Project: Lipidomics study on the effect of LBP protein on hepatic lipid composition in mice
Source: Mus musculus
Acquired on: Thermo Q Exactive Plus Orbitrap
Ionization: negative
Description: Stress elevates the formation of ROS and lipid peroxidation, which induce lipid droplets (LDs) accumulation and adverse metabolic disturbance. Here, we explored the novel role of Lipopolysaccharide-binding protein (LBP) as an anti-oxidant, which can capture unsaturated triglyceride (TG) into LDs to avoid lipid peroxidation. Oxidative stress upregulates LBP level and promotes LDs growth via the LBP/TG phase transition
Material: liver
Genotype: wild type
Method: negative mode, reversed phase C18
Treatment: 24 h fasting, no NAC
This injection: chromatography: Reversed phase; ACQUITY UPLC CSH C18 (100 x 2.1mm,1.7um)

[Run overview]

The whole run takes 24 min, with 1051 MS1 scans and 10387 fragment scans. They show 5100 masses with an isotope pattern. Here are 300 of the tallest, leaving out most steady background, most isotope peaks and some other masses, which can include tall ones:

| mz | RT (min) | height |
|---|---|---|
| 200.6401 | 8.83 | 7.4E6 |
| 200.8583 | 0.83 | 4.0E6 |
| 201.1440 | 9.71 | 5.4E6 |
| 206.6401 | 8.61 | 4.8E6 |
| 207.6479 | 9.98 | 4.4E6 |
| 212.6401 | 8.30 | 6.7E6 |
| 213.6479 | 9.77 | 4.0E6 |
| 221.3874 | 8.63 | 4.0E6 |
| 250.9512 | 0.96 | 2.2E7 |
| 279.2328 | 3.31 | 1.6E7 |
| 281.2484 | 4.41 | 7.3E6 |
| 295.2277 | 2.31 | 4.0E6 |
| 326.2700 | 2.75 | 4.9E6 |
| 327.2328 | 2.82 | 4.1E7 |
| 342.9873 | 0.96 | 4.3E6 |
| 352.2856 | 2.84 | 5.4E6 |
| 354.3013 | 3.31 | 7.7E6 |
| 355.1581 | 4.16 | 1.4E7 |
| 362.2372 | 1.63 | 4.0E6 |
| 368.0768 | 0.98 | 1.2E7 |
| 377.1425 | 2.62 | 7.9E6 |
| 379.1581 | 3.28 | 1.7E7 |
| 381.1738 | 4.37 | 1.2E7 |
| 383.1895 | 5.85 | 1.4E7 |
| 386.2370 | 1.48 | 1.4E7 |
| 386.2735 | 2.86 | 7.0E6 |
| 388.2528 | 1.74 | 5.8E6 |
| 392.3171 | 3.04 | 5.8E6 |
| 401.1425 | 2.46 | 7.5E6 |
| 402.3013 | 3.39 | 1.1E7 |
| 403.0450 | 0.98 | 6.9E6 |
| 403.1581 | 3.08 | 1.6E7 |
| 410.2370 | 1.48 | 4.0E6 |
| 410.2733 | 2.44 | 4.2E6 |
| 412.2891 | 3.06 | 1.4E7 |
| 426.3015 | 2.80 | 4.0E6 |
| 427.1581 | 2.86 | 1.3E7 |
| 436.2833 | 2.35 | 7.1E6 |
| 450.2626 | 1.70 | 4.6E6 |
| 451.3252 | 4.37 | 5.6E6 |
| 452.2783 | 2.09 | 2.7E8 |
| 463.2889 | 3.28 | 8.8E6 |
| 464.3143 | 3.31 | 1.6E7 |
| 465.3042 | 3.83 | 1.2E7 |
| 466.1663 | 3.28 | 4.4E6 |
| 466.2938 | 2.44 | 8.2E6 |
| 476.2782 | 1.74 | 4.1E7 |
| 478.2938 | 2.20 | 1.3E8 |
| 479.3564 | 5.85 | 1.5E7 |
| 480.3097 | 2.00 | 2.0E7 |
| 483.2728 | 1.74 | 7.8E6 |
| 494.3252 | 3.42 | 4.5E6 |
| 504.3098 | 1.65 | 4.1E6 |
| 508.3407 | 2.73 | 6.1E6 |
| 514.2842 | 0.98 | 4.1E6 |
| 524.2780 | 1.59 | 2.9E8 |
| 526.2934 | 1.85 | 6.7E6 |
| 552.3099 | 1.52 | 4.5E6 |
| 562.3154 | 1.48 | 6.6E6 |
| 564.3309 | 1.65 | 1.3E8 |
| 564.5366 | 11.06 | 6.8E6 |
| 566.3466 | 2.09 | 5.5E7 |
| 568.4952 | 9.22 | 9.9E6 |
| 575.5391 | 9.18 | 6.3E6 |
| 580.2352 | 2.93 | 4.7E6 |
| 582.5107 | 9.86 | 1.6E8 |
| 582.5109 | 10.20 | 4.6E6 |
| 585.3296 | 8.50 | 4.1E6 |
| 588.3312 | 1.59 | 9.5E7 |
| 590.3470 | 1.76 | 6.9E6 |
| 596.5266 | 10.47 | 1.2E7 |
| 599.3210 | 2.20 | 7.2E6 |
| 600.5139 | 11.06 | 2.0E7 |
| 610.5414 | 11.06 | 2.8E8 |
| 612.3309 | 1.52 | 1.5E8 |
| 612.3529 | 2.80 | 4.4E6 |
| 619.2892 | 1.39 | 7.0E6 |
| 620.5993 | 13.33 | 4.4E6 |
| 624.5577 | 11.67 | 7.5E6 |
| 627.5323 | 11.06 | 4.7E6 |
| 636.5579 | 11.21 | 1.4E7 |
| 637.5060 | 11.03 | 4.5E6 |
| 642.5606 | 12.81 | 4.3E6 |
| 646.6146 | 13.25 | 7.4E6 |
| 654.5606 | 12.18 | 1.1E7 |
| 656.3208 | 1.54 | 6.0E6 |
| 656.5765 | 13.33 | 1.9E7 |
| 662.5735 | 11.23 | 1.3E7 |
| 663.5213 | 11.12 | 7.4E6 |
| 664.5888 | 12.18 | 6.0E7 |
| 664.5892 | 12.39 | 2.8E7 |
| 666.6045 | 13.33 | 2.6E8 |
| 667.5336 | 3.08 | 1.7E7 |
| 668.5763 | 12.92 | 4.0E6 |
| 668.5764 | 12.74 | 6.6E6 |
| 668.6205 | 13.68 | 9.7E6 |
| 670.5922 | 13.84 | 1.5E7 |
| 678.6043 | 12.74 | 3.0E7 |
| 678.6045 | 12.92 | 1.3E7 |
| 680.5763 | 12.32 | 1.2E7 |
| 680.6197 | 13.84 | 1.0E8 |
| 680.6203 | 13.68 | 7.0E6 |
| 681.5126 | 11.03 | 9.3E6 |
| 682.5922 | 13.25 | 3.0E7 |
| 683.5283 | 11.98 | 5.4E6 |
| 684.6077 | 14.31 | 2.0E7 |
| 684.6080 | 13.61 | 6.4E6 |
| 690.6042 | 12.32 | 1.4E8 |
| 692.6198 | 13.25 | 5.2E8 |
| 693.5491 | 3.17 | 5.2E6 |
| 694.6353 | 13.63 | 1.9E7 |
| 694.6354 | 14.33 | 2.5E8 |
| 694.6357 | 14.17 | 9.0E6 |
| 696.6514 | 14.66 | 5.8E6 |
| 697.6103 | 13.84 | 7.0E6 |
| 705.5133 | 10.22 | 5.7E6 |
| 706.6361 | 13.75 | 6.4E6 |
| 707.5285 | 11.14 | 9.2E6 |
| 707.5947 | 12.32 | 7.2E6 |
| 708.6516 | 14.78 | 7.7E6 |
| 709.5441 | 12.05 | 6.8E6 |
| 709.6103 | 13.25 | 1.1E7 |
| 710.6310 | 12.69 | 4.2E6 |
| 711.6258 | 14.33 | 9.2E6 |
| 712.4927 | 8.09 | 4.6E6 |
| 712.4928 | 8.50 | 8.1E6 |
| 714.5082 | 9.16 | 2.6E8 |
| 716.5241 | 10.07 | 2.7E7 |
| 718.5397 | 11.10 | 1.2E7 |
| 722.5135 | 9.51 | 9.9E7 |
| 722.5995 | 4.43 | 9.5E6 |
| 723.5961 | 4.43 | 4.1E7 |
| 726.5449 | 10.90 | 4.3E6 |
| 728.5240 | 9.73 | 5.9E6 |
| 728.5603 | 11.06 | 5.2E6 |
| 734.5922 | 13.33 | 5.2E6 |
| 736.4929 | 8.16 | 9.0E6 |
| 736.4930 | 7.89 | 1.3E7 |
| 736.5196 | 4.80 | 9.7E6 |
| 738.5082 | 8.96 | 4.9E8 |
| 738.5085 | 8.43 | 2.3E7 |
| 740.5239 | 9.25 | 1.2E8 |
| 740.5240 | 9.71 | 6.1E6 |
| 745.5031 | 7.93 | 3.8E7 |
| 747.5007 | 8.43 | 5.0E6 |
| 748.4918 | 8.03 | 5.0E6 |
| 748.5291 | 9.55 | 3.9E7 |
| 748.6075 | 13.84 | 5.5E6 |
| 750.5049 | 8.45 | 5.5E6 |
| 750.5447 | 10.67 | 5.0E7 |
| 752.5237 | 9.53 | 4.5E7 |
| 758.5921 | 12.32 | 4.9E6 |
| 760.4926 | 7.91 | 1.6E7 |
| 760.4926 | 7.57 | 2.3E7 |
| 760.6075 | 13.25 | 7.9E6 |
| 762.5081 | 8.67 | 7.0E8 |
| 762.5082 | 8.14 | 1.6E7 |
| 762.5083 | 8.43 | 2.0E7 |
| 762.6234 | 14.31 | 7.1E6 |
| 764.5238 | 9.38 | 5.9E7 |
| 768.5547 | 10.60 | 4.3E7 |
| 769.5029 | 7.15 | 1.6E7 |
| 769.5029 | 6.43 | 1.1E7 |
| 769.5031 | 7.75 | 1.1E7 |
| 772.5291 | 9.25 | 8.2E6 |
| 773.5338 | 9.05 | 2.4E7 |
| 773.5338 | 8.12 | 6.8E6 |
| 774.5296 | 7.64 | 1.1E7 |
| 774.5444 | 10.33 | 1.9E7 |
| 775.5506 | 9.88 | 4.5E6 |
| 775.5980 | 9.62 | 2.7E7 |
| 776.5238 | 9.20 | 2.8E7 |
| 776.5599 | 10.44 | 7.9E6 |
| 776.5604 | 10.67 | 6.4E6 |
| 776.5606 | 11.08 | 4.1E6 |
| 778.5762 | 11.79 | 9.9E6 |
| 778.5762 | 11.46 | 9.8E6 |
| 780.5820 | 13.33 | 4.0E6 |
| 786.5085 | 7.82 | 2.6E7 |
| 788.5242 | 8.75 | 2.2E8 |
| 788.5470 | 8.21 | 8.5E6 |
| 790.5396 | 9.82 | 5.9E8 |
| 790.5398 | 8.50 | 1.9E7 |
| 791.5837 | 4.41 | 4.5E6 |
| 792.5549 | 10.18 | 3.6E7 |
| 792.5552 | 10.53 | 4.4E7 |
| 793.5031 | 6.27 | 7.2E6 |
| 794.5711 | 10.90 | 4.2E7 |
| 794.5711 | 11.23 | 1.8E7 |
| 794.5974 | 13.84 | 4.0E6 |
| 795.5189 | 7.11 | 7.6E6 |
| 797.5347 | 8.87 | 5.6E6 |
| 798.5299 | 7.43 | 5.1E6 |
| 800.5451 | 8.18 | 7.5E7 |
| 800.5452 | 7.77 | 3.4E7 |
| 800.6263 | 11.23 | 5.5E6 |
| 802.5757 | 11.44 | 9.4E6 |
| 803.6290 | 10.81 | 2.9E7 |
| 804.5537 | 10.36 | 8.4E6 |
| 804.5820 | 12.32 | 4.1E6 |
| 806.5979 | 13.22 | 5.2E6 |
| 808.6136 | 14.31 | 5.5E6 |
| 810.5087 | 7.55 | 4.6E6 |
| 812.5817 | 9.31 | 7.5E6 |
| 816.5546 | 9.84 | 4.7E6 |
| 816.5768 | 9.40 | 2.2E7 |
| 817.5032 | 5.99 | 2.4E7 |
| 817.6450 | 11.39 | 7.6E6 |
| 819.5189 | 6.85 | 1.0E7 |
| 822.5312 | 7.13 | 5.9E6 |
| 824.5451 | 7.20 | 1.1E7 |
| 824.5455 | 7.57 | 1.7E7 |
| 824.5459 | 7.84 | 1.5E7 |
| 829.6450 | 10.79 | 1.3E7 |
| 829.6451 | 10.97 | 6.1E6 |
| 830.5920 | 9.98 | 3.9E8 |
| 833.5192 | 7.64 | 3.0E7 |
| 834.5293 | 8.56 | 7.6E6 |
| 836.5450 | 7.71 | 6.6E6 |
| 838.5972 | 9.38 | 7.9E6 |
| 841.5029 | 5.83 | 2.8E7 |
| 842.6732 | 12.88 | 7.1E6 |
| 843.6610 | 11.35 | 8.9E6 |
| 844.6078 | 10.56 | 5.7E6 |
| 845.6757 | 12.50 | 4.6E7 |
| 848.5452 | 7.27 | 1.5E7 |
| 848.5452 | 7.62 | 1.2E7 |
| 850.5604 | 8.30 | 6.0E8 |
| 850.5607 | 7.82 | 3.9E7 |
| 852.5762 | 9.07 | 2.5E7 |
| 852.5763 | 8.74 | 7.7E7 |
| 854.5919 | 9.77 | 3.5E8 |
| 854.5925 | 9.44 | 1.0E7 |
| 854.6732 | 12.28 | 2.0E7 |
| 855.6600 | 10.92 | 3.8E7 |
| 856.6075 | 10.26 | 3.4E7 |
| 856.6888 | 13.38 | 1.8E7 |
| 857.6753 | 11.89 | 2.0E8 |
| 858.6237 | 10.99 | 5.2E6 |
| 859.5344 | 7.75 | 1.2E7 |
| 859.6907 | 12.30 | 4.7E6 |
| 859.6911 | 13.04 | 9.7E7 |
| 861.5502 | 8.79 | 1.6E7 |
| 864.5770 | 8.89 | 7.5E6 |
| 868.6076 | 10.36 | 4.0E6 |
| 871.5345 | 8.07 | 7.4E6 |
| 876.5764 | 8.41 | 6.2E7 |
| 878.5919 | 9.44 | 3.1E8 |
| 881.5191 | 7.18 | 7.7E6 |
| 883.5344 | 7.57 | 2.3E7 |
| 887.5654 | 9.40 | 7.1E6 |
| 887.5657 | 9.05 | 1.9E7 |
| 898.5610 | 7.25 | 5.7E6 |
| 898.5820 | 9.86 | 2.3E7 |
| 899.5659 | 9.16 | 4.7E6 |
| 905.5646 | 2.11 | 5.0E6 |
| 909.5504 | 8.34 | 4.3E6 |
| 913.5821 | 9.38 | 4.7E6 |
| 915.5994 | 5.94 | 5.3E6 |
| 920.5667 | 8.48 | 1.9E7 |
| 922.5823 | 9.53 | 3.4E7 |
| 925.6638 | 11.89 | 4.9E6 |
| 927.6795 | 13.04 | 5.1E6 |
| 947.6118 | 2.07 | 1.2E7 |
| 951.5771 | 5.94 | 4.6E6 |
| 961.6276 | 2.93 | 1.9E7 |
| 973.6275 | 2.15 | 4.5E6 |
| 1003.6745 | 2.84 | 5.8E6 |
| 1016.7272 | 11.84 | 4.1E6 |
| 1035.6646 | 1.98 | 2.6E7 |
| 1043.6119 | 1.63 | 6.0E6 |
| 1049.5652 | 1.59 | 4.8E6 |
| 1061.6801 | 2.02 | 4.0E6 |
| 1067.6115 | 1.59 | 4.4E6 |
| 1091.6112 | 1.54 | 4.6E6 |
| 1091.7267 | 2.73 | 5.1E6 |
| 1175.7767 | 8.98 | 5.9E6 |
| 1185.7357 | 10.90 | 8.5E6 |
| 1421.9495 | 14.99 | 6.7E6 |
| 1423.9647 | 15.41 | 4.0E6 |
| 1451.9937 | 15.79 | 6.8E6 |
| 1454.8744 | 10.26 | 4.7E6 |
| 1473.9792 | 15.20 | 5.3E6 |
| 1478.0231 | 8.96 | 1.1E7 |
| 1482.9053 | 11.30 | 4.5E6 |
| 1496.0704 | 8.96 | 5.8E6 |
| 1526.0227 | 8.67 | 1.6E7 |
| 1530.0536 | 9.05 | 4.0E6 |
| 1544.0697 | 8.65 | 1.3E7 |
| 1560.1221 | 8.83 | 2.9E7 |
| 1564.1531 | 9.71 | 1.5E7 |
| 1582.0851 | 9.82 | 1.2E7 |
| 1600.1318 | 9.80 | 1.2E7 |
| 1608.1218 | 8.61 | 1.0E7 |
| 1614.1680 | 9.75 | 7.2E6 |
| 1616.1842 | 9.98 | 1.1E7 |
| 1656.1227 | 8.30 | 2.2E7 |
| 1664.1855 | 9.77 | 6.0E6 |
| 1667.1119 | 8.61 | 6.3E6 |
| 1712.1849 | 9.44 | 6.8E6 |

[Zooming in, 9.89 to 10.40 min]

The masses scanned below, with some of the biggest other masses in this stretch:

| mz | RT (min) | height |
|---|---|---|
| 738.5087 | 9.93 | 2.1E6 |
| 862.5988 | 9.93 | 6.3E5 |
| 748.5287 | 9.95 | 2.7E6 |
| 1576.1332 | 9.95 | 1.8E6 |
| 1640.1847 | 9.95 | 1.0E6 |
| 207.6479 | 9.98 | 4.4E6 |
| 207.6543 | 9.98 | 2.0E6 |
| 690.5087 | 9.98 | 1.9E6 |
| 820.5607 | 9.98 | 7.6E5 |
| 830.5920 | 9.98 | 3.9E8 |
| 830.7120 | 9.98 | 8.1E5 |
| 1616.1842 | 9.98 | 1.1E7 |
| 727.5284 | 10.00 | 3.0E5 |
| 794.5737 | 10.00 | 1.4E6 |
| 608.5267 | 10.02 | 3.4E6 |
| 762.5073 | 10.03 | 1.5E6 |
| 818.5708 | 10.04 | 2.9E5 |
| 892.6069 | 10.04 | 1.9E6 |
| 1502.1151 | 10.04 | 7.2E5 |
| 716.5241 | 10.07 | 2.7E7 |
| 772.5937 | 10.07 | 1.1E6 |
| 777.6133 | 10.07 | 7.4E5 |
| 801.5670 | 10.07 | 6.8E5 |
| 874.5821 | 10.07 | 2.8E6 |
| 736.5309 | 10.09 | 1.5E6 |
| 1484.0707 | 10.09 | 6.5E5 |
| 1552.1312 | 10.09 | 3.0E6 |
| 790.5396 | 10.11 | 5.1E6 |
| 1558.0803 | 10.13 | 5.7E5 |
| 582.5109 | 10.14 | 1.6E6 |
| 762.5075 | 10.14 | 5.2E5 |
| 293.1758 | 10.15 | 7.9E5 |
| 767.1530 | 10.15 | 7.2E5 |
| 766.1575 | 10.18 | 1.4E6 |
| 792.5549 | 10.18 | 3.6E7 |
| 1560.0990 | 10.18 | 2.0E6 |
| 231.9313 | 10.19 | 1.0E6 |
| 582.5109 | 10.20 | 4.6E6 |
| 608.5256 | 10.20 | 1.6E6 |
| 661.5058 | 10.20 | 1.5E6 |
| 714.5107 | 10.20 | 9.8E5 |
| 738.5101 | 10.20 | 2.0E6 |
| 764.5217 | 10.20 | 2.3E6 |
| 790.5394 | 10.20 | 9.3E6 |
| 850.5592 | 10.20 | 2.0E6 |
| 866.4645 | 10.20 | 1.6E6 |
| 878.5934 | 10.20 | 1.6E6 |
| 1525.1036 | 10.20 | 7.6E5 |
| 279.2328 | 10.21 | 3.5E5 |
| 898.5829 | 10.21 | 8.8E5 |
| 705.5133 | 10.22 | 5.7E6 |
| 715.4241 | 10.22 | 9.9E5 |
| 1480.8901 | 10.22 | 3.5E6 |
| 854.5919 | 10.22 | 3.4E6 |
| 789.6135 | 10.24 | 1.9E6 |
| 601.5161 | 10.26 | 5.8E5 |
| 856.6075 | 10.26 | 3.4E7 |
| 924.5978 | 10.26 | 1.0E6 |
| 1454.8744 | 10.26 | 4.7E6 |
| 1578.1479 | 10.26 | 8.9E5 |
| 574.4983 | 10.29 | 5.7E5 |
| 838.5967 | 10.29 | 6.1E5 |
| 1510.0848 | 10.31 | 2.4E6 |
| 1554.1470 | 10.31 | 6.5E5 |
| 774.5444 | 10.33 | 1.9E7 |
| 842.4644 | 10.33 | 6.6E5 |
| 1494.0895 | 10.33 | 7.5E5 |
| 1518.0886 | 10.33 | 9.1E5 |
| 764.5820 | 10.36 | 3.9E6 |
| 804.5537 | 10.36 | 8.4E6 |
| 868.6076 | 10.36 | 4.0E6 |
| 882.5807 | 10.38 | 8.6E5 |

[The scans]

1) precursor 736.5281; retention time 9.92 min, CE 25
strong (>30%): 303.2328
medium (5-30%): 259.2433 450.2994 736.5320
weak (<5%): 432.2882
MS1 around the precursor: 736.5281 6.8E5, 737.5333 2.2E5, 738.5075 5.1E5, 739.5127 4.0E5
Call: Ion formula probably C42H75NO7P-.
Fragment ions: 259.2433 = C19H31-; 303.2328 = C20H31O2-; 432.2882 = C22H43NO5P-; 450.2994 = C22H45NO6P-; 736.5320 = precursor

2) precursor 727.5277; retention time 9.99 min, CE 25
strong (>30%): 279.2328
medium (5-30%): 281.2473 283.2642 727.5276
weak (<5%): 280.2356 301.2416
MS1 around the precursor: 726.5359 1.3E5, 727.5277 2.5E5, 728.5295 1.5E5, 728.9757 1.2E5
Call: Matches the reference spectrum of *OCC(COP(=O)(O)OCC)O* with * = 2 chains, 36:2 in total: C41H77O8P, ion [M-H]-. Only the total of carbons and double bonds is known.
Fragment ions: 279.2328 = C18H31O2-; 283.2642 = C18H35O2-; 727.5276 = precursor

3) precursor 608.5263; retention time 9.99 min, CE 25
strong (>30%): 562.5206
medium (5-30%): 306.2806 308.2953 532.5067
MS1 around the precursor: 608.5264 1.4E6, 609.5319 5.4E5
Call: Composition C37H70NO5-; not identified further. (p = 1.00).
Fragment ions: 306.2806 = C20H36NO-; 308.2953 = C20H38NO-; 562.5206 = C36H68NO3- (loss of CH2O2)

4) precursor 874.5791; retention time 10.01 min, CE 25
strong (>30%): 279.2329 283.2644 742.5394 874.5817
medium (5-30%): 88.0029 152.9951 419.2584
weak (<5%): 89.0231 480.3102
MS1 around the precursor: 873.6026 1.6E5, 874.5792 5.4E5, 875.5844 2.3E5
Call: Composition C46H85NO12P-; not identified further. (p = 0.94).
Fragment ions: 152.9951 = C3H6O5P-; 279.2329 = C18H31O2-; 283.2644 = C18H35O2-; 419.2584 = C28H35O3-; 742.5394 = C41H77NO8P-; 874.5817 = precursor

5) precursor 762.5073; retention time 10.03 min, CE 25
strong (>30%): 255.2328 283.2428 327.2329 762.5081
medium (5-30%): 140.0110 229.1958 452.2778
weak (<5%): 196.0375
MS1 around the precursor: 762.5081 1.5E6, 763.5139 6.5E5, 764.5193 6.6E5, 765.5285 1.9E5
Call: Fragments are those of a phosphatidylethanolamine. Mass fits PE 16:0_22:6, C43H74NO8P, as [M-H]-. Double-bond positions are not determined.
Fragment ions: 140.0110 = C2H7NO4P-; 196.0375 = C5H11NO5P-; 229.1958 = C17H25-; 255.2328 = C16H31O2-; 283.2428 = C21H31-; 327.2329 = C22H31O2-; 452.2778 = C21H43NO7P-; 762.5081 = precursor

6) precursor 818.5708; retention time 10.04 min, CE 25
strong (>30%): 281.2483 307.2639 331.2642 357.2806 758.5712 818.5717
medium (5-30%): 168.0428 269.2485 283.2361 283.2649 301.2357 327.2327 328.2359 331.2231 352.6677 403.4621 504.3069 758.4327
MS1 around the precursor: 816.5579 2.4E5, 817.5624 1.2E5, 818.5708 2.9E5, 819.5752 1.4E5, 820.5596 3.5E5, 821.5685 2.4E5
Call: Probably PE 42:6, C47H82NO8P, as [M-H]-. (p = 0.71).
Fragment ions: 168.0428 = C4H11NO4P-; 269.2485 = C17H33O2-; 281.2483 = C18H33O2-; 283.2649 = C18H35O2-; 307.2639 = C20H35O2-; 327.2327 = C22H31O2-; 331.2642 = C22H35O2-; 357.2806 = C24H37O2-; 818.5717 = precursor

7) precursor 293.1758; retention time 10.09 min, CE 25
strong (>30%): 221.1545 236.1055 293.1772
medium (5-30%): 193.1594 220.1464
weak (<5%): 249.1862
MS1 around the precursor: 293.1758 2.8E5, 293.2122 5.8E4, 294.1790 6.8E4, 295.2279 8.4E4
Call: Composition C17H25O4-; not identified further. (p = 1.00).
Fragment ions: 193.1594 = C13H21O-; 220.1464 = C14H20O2-•; 221.1545 = C14H21O2- (loss of C3H4O2); 236.1055 = C13H16O4-•; 249.1862 = C16H25O2- (loss of CO2); 293.1772 = precursor

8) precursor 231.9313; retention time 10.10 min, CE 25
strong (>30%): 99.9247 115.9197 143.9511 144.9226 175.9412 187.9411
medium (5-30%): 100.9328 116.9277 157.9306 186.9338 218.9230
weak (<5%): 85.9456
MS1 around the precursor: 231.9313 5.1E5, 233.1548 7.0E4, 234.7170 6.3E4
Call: Reads as inorganic or metal-containing ion. (p = 0.80)

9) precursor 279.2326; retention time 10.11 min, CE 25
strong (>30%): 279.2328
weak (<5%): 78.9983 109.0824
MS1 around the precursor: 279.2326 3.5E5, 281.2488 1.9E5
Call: Composition C18H31O2-; not identified further. Possibly formed in the source.

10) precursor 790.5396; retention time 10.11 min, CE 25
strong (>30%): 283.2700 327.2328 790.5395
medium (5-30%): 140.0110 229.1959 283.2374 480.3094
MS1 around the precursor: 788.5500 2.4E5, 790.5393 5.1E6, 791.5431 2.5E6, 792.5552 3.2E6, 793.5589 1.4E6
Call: C45H77NO8P-; most likely C45H78NO8P as [M-H]-. No structure assigned. (p = 1.00). Class: Glycerophospholipids.
Fragment ions: 140.0110 = C2H7NO4P-; 229.1959 = C17H25-; 327.2328 = C22H31O2-; 480.3094 = C23H47NO7P-; 790.5395 = precursor

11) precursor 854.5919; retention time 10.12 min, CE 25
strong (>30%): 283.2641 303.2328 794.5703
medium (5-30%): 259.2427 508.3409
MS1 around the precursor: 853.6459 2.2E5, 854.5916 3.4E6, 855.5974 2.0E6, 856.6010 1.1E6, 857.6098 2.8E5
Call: The fragments point to phosphatidylcholine: PC 18:0_20:4, C46H84NO8P, [M+HCOO]-. Double-bond positions are not determined.
Fragment ions: 259.2427 = C19H31-; 283.2641 = C18H35O2-; 303.2328 = C20H31O2-; 508.3409 = C25H51NO7P-; 794.5703 = C45H81NO8P- (loss of C2H4O2)

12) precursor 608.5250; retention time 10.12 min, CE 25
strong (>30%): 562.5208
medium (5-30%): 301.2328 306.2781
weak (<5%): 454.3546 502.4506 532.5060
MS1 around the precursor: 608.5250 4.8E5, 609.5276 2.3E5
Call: Composition C37H70NO5-; not identified further. (p = 1.00).
Fragment ions: 454.3546 = C26H48NO5-; 562.5208 = C36H68NO3- (loss of CH2O2)

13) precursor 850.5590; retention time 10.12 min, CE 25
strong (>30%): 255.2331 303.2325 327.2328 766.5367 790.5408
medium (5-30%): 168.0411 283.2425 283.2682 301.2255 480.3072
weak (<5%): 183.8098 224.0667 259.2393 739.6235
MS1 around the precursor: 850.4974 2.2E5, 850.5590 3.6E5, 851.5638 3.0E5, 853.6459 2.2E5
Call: Level 3: PC 16:0_22:6 | C46H80NO8P | [M+HCOO]-.
Fragment ions: 255.2331 = C16H31O2-; 283.2425 = C21H31-; 303.2325 = C20H31O2-; 327.2328 = C22H31O2-; 766.5367 = C43H77NO8P- (loss of C4H4O2); 790.5408 = C45H77NO8P- (loss of C2H4O2)

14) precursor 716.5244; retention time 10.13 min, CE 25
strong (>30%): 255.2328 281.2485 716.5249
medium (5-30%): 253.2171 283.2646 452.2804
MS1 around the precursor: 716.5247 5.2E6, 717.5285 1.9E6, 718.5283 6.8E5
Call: [M-H]- of PE 16:0_18:1, C39H76NO8P (rule-based lipid annotation).
Fragment ions: 253.2171 = C16H29O2-; 255.2328 = C16H31O2-; 281.2485 = C18H33O2-; 283.2646 = C18H35O2-; 716.5249 = precursor

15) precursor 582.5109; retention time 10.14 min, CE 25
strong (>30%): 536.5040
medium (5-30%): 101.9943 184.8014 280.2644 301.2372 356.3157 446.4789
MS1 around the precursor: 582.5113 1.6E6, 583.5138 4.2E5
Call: Composition C35H68NO5-; not identified further. (p = 1.00). Class: Sphingolipids.
Fragment ions: 280.2644 = C18H34NO-; 356.3157 = C21H42NO3-; 536.5040 = C34H66NO3- (loss of CH2O2)

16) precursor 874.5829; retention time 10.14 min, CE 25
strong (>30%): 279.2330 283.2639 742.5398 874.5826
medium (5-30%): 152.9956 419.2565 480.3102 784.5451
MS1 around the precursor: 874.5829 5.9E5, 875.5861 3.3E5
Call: Composition C46H85NO12P-; not identified further. (p = 0.94).
Fragment ions: 152.9956 = C3H6O5P-; 279.2330 = C18H31O2-; 283.2639 = C18H35O2-; 419.2565 = C21H40O6P-; 742.5398 = C41H77NO8P-; 874.5826 = precursor

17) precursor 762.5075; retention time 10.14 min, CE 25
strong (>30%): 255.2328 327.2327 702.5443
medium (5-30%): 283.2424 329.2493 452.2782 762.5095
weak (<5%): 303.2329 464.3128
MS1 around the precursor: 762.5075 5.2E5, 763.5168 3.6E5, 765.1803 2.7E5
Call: Lipid: PE 16:0_22:6 (C43H74NO8P, [M-H]-). Chain lengths come from the fragments; sn-positions and double-bond positions are open.
Fragment ions: 255.2328 = C16H31O2-; 283.2424 = C21H31-; 303.2329 = C20H31O2-; 327.2327 = C22H31O2-; 329.2493 = C22H33O2-; 452.2782 = C21H43NO7P-; 464.3128 = C23H47NO6P-; 762.5095 = precursor

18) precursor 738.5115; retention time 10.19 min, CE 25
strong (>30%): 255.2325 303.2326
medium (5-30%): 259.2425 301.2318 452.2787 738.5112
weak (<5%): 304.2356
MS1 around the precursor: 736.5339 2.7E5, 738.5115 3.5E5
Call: C41H73NO8P-; most likely C41H74NO8P as [M-H]-. No structure assigned. (p = 1.00). Class: Glycerophospholipids.
Fragment ions: 255.2325 = C16H31O2-; 259.2425 = C19H31-; 303.2326 = C20H31O2-; 452.2787 = C21H43NO7P-; 738.5112 = precursor

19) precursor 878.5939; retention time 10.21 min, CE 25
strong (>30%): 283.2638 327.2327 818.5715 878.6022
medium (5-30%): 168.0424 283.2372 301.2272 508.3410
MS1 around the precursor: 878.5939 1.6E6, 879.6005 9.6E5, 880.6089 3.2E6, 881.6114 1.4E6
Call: Fragments are those of a phosphatidylcholine. Mass fits PC 18:0_22:6, C48H84NO8P, as [M+HCOO]-.
Fragment ions: 168.0424 = C4H11NO4P-; 283.2638 = C18H35O2-; 327.2327 = C22H31O2-; 508.3410 = C25H51NO7P-; 818.5715 = C47H81NO8P- (loss of C2H4O2)

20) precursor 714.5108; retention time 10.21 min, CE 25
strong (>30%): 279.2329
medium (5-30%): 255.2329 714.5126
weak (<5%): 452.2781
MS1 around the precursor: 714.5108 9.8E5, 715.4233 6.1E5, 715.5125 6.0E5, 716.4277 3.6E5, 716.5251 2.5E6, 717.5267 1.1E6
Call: C39H73NO8P-; most likely C39H74NO8P as [M-H]-. No structure assigned. (p = 0.98). Class: Glycerophospholipids.
Fragment ions: 255.2329 = C16H31O2-; 279.2329 = C18H31O2-; 452.2781 = C21H43NO7P-; 714.5126 = precursor

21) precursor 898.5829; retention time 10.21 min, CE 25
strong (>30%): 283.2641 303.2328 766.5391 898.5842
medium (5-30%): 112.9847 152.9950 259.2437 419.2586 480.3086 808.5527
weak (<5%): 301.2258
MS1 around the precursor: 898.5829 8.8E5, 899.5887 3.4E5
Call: Composition C48H85NO12P-; not identified further. (p = 0.93). Class: Glycerophospholipids.
Fragment ions: 152.9950 = C3H6O5P-; 259.2437 = C19H31-; 283.2641 = C18H35O2-; 303.2328 = C20H31O2-; 419.2586 = C28H35O3-; 480.3086 = C23H47NO7P-; 766.5391 = C43H77NO8P-; 898.5842 = precursor

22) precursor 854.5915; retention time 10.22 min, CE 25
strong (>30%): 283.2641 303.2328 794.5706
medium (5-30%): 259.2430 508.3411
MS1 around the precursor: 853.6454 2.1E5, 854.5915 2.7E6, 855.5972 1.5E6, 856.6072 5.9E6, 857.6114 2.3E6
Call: The fragments point to phosphatidylcholine: PC 18:0_20:4, C46H84NO8P, [M+HCOO]-.
Fragment ions: 259.2430 = C19H31-; 283.2641 = C18H35O2-; 303.2328 = C20H31O2-; 508.3411 = C25H51NO7P-; 794.5706 = C45H81NO8P- (loss of C2H4O2)

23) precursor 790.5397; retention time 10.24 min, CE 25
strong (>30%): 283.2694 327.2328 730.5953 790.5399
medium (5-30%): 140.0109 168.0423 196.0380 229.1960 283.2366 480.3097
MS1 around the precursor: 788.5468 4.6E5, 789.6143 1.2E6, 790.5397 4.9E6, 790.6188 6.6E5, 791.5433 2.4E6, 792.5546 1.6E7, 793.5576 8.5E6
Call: C45H77NO8P-; most likely C45H78NO8P as [M-H]-. No structure assigned.

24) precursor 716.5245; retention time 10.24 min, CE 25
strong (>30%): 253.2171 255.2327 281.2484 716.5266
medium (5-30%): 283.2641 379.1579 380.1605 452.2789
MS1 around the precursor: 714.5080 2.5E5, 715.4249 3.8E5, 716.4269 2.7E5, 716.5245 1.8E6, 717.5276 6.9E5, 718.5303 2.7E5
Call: phosphatidylethanolamine; PE 16:0_18:1; C39H76NO8P; [M-H]-. Chain lengths come from the fragments; sn-positions and double-bond positions are open.
Fragment ions: 253.2171 = C16H29O2-; 255.2327 = C16H31O2-; 281.2484 = C18H33O2-; 283.2641 = C18H35O2-; 452.2789 = C21H43NO7P-; 716.5266 = precursor

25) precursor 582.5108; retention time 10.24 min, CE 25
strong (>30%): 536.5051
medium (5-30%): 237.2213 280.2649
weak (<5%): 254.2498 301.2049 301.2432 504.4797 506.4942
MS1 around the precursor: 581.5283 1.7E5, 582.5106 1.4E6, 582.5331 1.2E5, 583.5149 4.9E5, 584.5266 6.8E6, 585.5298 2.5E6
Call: Composition C35H68NO5-; not identified further. (p = 1.00). Class: Sphingolipids.
Fragment ions: 237.2213 = C16H29O-; 280.2649 = C18H34NO-; 504.4797 = C33H62NO2- (loss of C2H6O3); 506.4942 = C33H64NO2- (loss of C2H4O3); 536.5051 = C34H66NO3- (loss of CH2O2)

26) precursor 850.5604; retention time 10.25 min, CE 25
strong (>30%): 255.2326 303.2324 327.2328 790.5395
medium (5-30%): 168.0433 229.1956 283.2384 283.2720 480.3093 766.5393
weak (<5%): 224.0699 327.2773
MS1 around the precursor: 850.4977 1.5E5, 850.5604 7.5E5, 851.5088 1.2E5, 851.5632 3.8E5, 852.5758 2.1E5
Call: The fragments point to phosphatidylcholine: PC 16:0_22:6, C46H80NO8P, [M+HCOO]-. Double-bond positions are not determined.
Fragment ions: 168.0433 = C4H11NO4P-; 224.0699 = C7H15NO5P-; 229.1956 = C17H25-; 255.2326 = C16H31O2-; 303.2324 = C20H31O2-; 327.2328 = C22H31O2-; 480.3093 = C23H47NO7P-; 766.5393 = C43H77NO8P- (loss of C4H4O2); 790.5395 = C45H77NO8P- (loss of C2H4O2)

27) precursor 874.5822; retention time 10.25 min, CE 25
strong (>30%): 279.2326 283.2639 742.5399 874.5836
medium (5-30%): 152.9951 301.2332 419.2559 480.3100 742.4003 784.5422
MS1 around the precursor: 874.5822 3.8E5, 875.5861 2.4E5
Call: Composition C46H85NO12P-; not identified further. (p = 0.94).
Fragment ions: 152.9951 = C3H6O5P-; 279.2326 = C18H31O2-; 283.2639 = C18H35O2-; 419.2559 = C21H40O6P-; 480.3100 = C23H47NO7P-; 742.5399 = C41H77NO8P-; 874.5836 = precursor

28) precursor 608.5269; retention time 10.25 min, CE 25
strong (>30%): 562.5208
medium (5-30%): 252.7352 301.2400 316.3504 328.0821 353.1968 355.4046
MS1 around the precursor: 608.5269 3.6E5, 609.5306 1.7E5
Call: Ion formula probably C37H70NO5-. (p = 0.82).
Fragment ions: 301.2400 = C20H31NO-•; 562.5208 = C36H68NO3- (loss of CH2O2)

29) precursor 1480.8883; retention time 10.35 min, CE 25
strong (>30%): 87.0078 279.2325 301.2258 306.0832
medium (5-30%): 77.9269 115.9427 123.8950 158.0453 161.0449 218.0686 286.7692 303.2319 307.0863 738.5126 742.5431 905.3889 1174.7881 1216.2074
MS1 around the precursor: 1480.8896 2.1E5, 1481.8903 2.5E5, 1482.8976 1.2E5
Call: Tentatively CCCCCCCCC=CCCCCCCCCCCCCCC(=O)NC(COC1OC(CO)C(OC2OC(CO)C(OC3OC(CO)C(O)C(O)C3NC(C)=O)C(OC3(C(=O)O)CC(O)C(NC(=O)CO)C(C(O)C(O)CO)O3)C2O)C(O)C1O)C(O)C=CCCCCCCCCCCCCC or a related isomer (C73H131N3O27, [M-H]-). A better scan would help confirm this. (p = 0.56).
Fragment ions: 87.0078 = C3H3O3-; 158.0453 = C6H8NO4-; 161.0449 = C6H9O5-; 218.0686 = C11H10N2O3-•; 279.2325 = C18H31O2-; 306.0832 = C11H16NO9-

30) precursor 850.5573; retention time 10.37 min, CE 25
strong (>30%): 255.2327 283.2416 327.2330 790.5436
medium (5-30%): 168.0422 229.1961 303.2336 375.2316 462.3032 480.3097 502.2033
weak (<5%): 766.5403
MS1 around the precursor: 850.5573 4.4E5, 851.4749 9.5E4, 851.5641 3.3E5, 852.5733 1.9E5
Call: Composition C47H81NO10P-; not identified further. (p = 0.99). Class: Glycerophospholipids.
Fragment ions: 168.0422 = C4H11NO4P-; 229.1961 = C17H25-; 255.2327 = C16H31O2-; 303.2336 = C20H31O2-; 327.2330 = C22H31O2-; 375.2316 = C26H31O2-; 480.3097 = C23H47NO7P-; 766.5403 = C43H77NO8P- (loss of C4H4O2)

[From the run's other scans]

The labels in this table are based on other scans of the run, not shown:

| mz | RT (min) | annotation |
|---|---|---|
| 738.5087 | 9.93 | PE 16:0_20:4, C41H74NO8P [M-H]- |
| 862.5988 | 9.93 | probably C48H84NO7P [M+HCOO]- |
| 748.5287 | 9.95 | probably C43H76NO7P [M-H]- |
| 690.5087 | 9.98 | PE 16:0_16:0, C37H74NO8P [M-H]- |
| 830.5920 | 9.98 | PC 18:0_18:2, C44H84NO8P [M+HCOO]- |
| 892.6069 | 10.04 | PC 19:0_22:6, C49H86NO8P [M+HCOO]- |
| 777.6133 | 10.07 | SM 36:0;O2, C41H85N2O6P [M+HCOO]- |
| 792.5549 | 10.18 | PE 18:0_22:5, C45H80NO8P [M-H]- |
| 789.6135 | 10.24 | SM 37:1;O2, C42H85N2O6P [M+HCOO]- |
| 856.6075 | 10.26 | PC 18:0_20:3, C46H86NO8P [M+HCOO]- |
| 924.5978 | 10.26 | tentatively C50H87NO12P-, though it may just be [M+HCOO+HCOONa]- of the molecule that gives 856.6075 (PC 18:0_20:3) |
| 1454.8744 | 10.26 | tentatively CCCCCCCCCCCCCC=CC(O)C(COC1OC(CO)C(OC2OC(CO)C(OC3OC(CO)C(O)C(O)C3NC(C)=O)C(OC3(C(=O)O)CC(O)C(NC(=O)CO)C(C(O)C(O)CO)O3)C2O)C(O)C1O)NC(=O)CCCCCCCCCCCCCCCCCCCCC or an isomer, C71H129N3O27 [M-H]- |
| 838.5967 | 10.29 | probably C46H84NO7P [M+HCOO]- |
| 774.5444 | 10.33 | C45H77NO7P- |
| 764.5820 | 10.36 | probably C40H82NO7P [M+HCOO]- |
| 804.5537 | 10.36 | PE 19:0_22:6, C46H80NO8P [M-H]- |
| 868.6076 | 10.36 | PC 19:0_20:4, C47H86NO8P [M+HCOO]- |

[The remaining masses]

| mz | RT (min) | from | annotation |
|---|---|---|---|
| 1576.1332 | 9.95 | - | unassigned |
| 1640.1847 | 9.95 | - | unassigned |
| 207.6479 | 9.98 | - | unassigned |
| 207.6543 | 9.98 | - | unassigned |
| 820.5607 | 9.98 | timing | probably [M+Cl]- of the molecule that gives 830.5920 (PC 18:0_18:2) |
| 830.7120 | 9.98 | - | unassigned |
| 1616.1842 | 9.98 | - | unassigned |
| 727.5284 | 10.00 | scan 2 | probably C41H77O8P [M-H]- |
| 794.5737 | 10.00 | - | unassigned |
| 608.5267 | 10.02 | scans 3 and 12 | C37H70NO5- |
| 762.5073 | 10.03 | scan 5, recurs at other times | PE 16:0_22:6, C43H74NO8P [M-H]- (perhaps background, or a peak's tail) |
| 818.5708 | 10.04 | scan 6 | likely PE 42:6, C47H82NO8P [M-H]- |
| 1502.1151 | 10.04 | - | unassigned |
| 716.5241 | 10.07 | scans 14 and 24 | PE 16:0_18:1, C39H76NO8P [M-H]- |
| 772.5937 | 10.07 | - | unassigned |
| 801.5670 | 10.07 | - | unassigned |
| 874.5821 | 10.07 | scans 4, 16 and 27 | C46H85NO12P- |
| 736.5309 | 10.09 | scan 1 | tentatively C42H75NO7P- |
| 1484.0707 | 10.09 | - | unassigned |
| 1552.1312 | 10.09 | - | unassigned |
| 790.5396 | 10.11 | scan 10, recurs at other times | probably C45H78NO8P [M-H]- (perhaps background, or a peak's tail) |
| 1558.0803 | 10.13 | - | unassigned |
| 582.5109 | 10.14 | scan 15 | C35H68NO5- |
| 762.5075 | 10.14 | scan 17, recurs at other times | PE 16:0_22:6, C43H74NO8P [M-H]- (perhaps background, or a peak's tail) |
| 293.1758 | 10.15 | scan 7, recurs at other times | C17H25O4- (perhaps background, or a peak's tail) |
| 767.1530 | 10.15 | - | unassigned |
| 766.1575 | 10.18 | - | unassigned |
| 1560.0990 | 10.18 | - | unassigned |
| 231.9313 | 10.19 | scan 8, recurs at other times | probably an inorganic or metal-containing ion (perhaps background, or a peak's tail) |
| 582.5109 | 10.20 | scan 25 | C35H68NO5- |
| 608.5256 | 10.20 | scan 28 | tentatively C37H70NO5- |
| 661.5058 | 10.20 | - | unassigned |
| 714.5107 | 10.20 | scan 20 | probably C39H74NO8P [M-H]- |
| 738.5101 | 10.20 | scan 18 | probably C41H74NO8P [M-H]- |
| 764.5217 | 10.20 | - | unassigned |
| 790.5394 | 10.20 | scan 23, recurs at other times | probably C45H78NO8P [M-H]- (perhaps background, or a peak's tail) |
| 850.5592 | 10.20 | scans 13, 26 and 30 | PC 16:0_22:6, C46H80NO8P [M+HCOO]- |
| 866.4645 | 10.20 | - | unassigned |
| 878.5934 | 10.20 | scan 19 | PC 18:0_22:6, C48H84NO8P [M+HCOO]- |
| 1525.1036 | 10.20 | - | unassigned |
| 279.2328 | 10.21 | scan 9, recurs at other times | probably C18H31O2- (perhaps background, or a peak's tail) |
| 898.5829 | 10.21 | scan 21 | C48H85NO12P- |
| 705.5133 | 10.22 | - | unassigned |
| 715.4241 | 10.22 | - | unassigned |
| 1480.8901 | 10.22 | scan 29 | tentatively CCCCCCCCC=CCCCCCCCCCCCCCC(=O)NC(COC1OC(CO)C(OC2OC(CO)C(OC3OC(CO)C(O)C(O)C3NC(C)=O)C(OC3(C(=O)O)CC(O)C(NC(=O)CO)C(C(O)C(O)CO)O3)C2O)C(O)C1O)C(O)C=CCCCCCCCCCCCCC or an isomer, C73H131N3O27 [M-H]- |
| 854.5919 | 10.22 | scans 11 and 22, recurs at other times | PC 18:0_20:4, C46H84NO8P [M+HCOO]- (perhaps background, or a peak's tail) |
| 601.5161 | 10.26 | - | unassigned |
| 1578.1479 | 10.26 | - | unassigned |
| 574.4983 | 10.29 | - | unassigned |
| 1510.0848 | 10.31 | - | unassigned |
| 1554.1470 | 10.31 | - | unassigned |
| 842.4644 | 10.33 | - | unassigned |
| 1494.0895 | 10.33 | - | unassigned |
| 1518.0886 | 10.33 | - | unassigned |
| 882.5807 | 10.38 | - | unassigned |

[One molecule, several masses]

- At 9.98 min, 2 masses probably come from one molecule, PC 18:0_18:2 (C44H84NO8P): 830.5920 [M+HCOO]- and 820.5607 [M+Cl]-.